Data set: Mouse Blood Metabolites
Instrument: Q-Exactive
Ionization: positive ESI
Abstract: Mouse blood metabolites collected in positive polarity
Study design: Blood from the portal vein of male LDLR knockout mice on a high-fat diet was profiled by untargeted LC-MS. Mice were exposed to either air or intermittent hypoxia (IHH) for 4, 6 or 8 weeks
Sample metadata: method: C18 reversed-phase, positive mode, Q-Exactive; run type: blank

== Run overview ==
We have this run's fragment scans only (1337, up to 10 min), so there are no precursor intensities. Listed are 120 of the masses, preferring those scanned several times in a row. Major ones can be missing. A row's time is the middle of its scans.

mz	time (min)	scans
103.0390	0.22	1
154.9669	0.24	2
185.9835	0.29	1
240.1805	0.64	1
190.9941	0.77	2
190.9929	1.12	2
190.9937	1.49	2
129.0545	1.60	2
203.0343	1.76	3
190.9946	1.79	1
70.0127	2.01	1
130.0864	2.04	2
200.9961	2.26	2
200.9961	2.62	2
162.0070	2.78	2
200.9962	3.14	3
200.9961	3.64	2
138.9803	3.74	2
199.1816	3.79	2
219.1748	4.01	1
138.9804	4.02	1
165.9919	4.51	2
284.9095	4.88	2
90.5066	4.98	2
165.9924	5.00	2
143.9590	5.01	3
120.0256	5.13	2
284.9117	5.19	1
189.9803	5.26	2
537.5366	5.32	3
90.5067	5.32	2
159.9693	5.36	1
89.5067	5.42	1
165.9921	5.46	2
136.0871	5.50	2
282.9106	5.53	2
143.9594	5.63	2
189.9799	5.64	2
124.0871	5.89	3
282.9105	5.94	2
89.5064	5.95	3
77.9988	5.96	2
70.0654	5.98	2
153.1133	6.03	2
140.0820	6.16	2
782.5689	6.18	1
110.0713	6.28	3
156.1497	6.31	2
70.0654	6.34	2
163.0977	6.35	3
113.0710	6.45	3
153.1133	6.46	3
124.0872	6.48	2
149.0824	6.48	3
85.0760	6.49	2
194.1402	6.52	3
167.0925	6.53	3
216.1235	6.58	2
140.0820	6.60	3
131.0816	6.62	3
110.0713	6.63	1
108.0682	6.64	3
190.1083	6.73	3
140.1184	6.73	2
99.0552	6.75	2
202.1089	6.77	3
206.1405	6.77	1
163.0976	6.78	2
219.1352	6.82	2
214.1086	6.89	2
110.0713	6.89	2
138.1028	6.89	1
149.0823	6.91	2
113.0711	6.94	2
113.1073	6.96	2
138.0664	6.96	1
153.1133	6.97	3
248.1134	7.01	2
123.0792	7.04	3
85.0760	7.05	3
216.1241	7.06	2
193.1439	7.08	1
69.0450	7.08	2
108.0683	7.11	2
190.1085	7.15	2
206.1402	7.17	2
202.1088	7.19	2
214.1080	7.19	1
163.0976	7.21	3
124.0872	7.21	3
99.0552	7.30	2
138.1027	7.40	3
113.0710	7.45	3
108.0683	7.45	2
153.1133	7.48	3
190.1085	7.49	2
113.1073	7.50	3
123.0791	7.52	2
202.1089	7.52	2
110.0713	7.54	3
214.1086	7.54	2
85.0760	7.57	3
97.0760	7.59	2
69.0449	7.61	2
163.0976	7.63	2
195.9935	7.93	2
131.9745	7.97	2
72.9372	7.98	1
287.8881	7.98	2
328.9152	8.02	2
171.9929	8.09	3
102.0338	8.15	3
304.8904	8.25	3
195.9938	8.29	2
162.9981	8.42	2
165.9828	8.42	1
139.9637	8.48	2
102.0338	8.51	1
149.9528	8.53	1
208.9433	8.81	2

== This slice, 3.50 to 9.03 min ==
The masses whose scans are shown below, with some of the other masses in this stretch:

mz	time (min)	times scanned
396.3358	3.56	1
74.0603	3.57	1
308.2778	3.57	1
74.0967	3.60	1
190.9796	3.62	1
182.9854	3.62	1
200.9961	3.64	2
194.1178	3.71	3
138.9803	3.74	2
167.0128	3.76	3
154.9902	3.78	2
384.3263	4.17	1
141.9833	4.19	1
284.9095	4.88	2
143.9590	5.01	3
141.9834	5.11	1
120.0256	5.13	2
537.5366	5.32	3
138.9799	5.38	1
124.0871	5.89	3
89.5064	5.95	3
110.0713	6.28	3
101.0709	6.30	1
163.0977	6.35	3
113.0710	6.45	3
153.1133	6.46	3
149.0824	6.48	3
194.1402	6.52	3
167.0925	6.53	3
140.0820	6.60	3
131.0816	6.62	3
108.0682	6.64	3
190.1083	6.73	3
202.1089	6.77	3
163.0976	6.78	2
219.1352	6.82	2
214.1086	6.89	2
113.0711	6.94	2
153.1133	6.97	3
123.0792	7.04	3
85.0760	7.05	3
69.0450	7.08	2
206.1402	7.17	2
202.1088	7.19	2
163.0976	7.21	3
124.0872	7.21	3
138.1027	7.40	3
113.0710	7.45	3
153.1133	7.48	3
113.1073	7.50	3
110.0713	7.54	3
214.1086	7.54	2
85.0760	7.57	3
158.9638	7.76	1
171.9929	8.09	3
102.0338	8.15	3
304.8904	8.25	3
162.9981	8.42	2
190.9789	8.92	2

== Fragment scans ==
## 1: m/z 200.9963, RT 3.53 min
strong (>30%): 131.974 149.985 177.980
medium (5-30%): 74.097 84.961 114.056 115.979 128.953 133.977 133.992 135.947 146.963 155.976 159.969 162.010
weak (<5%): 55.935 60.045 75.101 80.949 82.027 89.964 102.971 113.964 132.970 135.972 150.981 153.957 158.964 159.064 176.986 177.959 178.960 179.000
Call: Reads as inorganic or metal-containing ion. Estimated probability 0.80.

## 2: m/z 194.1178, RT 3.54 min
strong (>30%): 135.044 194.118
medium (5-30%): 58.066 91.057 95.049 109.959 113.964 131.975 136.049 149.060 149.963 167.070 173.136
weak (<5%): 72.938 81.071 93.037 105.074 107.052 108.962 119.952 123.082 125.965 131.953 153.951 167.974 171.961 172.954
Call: Likely formula C11H15NO2 ([M+H]+, ion C11H16NO2+).

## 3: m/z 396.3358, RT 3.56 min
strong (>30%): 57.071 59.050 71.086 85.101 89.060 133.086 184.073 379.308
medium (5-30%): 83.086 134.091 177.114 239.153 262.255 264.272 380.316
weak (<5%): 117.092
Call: Mass differences fit NH3 to 379.308. Low-mass fragments fit 89.060 C4H9O2+, 85.101 C6H13+, 83.086 C6H11+, 71.086 C5H11+, 59.050 C3H7O+, 57.071 C4H9+. Commonly read as 89.060 (polyethylene glycol unit), though other structures fit.

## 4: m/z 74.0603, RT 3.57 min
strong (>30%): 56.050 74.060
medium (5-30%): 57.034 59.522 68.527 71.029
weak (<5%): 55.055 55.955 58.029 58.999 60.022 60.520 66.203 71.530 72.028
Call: Likely formula C3H7NO ([M+H]+, ion C3H8NO+). Estimated probability 0.97.
Peak assignments: m/z 56.050 C3H6N+ (H2O lost); m/z 57.034 C3H5O+ (NH3 lost); m/z 58.029 C2H4NO+ (CH4 lost); m/z 74.060 C3H8NO+ (precursor)
Ranked candidates for C3H7NO [M+H]+: Aminoacetone, CC(=O)CN: 0.38; Propanamide, CCC(N)=O: 0.04; 3-Aminopropanal, NCCC=O: 0.03; something else: 0.55

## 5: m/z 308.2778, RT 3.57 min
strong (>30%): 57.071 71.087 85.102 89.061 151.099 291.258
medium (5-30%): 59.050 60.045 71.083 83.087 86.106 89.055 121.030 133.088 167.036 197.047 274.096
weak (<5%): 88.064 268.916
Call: Likely formula C16H34O4 ([M+NH4]+, ion C16H38NO4+). Estimated probability 0.93.
Peak assignments: m/z 57.071 C4H9+; m/z 59.050 C3H7O+; m/z 71.087 C5H11+; m/z 83.087 C6H11+; m/z 85.102 C6H13+
Ranked candidates for C16H34O4 [M+NH4]+: 2-[2-(2-decoxyethoxy)ethoxy]ethanol, CCCCCCCCCCOCCOCCOCCO: 0.49; 2-[2-[2-(8-methylnonoxy)ethoxy]ethoxy]ethanol, CC(C)CCCCCCCOCCOCCOCCO: 0.14; 2-[2-[2-(3-methylnonoxy)ethoxy]ethoxy]ethanol, CCCCCCC(C)CCOCCOCCOCCO: 0.06; 2-[2-[2-(7-methylnonoxy)ethoxy]ethoxy]ethanol, CCC(C)CCCCCCOCCOCCOCCO: 0.04; something else: 0.27

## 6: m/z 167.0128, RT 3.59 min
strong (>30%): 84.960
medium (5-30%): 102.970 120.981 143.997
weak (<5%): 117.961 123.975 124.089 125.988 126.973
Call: Reads as inorganic or metal-containing ion. Estimated probability 0.80.

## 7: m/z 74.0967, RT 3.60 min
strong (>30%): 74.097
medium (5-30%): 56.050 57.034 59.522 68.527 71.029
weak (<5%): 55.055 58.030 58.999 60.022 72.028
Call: Best ion formula, uncertain: C4H12N+. May be an in-source fragment.

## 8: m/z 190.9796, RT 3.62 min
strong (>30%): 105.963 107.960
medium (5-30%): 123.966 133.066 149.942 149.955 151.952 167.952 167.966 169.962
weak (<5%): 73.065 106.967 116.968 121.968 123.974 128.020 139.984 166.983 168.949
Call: Reads as inorganic or metal-containing ion. Estimated probability 0.80.

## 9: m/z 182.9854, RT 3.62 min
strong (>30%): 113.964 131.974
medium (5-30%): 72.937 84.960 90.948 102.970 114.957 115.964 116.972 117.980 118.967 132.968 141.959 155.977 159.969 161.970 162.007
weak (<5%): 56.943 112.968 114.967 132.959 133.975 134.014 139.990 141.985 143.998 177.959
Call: Reads as inorganic or metal-containing ion. Estimated probability 0.80.

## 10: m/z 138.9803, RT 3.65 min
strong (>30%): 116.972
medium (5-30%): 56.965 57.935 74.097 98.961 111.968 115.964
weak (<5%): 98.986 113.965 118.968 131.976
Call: Reads as inorganic or metal-containing ion. Estimated probability 0.80.

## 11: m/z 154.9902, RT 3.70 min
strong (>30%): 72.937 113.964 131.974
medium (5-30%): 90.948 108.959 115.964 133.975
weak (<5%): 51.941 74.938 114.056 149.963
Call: Reads as inorganic or metal-containing ion. Estimated probability 0.80.

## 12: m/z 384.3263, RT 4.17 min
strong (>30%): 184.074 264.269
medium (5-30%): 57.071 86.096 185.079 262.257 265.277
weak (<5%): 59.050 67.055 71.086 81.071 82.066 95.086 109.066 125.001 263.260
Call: Low-mass fragments fit 86.096 C5H12N+, 57.071 C4H9+.

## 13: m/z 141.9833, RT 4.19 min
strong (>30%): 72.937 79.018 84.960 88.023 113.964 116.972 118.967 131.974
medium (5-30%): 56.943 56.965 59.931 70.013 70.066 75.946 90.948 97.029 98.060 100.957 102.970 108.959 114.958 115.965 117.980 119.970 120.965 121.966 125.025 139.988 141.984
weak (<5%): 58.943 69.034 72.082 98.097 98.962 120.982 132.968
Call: Reads as inorganic or metal-containing ion. Estimated probability 0.80.

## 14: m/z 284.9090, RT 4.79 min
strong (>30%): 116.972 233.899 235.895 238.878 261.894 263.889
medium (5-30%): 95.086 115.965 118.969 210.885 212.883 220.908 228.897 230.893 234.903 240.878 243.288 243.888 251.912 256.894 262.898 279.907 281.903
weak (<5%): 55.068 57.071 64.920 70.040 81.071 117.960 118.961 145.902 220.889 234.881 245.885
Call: Reads as inorganic or metal-containing ion. Estimated probability 0.80.

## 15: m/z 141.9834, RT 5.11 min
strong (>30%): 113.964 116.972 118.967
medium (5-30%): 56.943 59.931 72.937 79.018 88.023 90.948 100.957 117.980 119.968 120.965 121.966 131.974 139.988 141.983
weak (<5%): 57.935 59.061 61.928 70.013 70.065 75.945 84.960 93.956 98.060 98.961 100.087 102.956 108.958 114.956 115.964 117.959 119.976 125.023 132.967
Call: Reads as inorganic or metal-containing ion. Estimated probability 0.80.

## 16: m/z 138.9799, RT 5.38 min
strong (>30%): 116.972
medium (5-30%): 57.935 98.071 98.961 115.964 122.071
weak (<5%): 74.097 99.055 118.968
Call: Reads as inorganic or metal-containing ion. Estimated probability 0.80.

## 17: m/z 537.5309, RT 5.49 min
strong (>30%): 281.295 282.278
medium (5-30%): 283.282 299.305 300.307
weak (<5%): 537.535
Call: Tentatively N-[2-(hexadecanoylamino)ethyl]hexadecanamide, CCCCCCCCCCCCCCCC(=O)NCCNC(=O)CCCCCCCCCCCCCCC or a related isomer (C34H68N2O2, [M+H]+). Estimated probability 0.68. Likely class: Fatty Acyls.
Peak assignments: m/z 281.295 C18H37N2+; m/z 282.278 C18H36NO+; m/z 299.305 C18H39N2O+; m/z 537.535 C34H69N2O2+ (precursor)

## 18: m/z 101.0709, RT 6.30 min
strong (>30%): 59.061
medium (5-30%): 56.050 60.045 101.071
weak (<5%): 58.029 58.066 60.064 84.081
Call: Likely formula C4H8N2O ([M+H]+, ion C4H9N2O+). Estimated probability 0.81.
Peak assignments: m/z 56.050 C3H6N+ (CH3NO lost); m/z 58.066 C3H8N+ (HNCO lost); m/z 59.061 C2H7N2+ (C2H2O lost); m/z 60.045 C2H6NO+ (C2H3N lost); m/z 101.071 C4H9N2O+ (precursor)

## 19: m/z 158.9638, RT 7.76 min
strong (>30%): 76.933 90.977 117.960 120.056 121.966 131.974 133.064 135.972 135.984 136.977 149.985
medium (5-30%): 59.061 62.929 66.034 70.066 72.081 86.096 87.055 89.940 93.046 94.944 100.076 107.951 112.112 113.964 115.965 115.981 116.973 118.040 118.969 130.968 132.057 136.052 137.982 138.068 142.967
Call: Mass differences fit CO to 130.968.

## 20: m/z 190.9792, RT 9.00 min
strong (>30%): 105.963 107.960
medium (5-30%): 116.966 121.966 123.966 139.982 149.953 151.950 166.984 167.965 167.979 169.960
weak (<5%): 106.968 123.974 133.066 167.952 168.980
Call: Reads as inorganic or metal-containing ion. Estimated probability 0.80.

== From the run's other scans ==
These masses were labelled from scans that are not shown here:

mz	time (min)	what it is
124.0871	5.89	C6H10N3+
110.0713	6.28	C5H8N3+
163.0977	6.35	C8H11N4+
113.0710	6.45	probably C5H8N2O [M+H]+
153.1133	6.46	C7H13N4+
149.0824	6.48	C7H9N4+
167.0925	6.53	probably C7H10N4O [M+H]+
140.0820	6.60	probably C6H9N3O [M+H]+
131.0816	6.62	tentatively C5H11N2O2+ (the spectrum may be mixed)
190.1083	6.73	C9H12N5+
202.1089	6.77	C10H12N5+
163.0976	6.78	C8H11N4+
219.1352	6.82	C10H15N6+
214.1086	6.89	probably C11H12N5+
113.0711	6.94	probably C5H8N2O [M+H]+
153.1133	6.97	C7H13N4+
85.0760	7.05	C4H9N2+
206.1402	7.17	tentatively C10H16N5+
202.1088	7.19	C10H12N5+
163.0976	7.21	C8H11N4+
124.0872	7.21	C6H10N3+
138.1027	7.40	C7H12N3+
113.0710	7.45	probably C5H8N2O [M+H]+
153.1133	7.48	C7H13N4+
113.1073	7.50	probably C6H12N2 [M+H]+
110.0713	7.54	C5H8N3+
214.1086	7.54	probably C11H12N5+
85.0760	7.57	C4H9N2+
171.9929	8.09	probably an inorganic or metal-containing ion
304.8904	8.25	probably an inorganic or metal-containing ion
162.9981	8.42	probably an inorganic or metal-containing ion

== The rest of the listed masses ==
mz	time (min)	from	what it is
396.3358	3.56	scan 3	no label
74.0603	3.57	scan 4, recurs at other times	probably C3H7NO [M+H]+ (perhaps background, or a peak's tail)
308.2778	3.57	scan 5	probably C16H34O4 [M+NH4]+
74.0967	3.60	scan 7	tentatively C4H12N+
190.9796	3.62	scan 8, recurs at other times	probably an inorganic or metal-containing ion (perhaps background, or a peak's tail)
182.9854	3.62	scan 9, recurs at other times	probably an inorganic or metal-containing ion (perhaps background, or a peak's tail)
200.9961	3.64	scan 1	probably an inorganic or metal-containing ion
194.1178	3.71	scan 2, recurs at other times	probably C11H15NO2 [M+H]+ (perhaps background, or a peak's tail)
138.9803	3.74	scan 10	probably an inorganic or metal-containing ion
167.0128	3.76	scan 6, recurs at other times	probably an inorganic or metal-containing ion (perhaps background, or a peak's tail)
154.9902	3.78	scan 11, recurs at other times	probably an inorganic or metal-containing ion (perhaps background, or a peak's tail)
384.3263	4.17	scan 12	no label
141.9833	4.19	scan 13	probably an inorganic or metal-containing ion
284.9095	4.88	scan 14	probably an inorganic or metal-containing ion
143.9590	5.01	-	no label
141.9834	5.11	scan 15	probably an inorganic or metal-containing ion
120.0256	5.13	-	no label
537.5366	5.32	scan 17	tentatively N-[2-(hexadecanoylamino)ethyl]hexadecanamide or an isomer, C34H68N2O2 [M+H]+, usually a lab contaminant
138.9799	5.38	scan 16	probably an inorganic or metal-containing ion
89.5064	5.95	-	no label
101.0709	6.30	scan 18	probably C4H8N2O [M+H]+
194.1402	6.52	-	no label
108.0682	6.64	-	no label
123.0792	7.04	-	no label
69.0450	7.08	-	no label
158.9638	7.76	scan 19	no label
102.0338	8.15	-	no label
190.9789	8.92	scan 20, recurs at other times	probably an inorganic or metal-containing ion (perhaps background, or a peak's tail)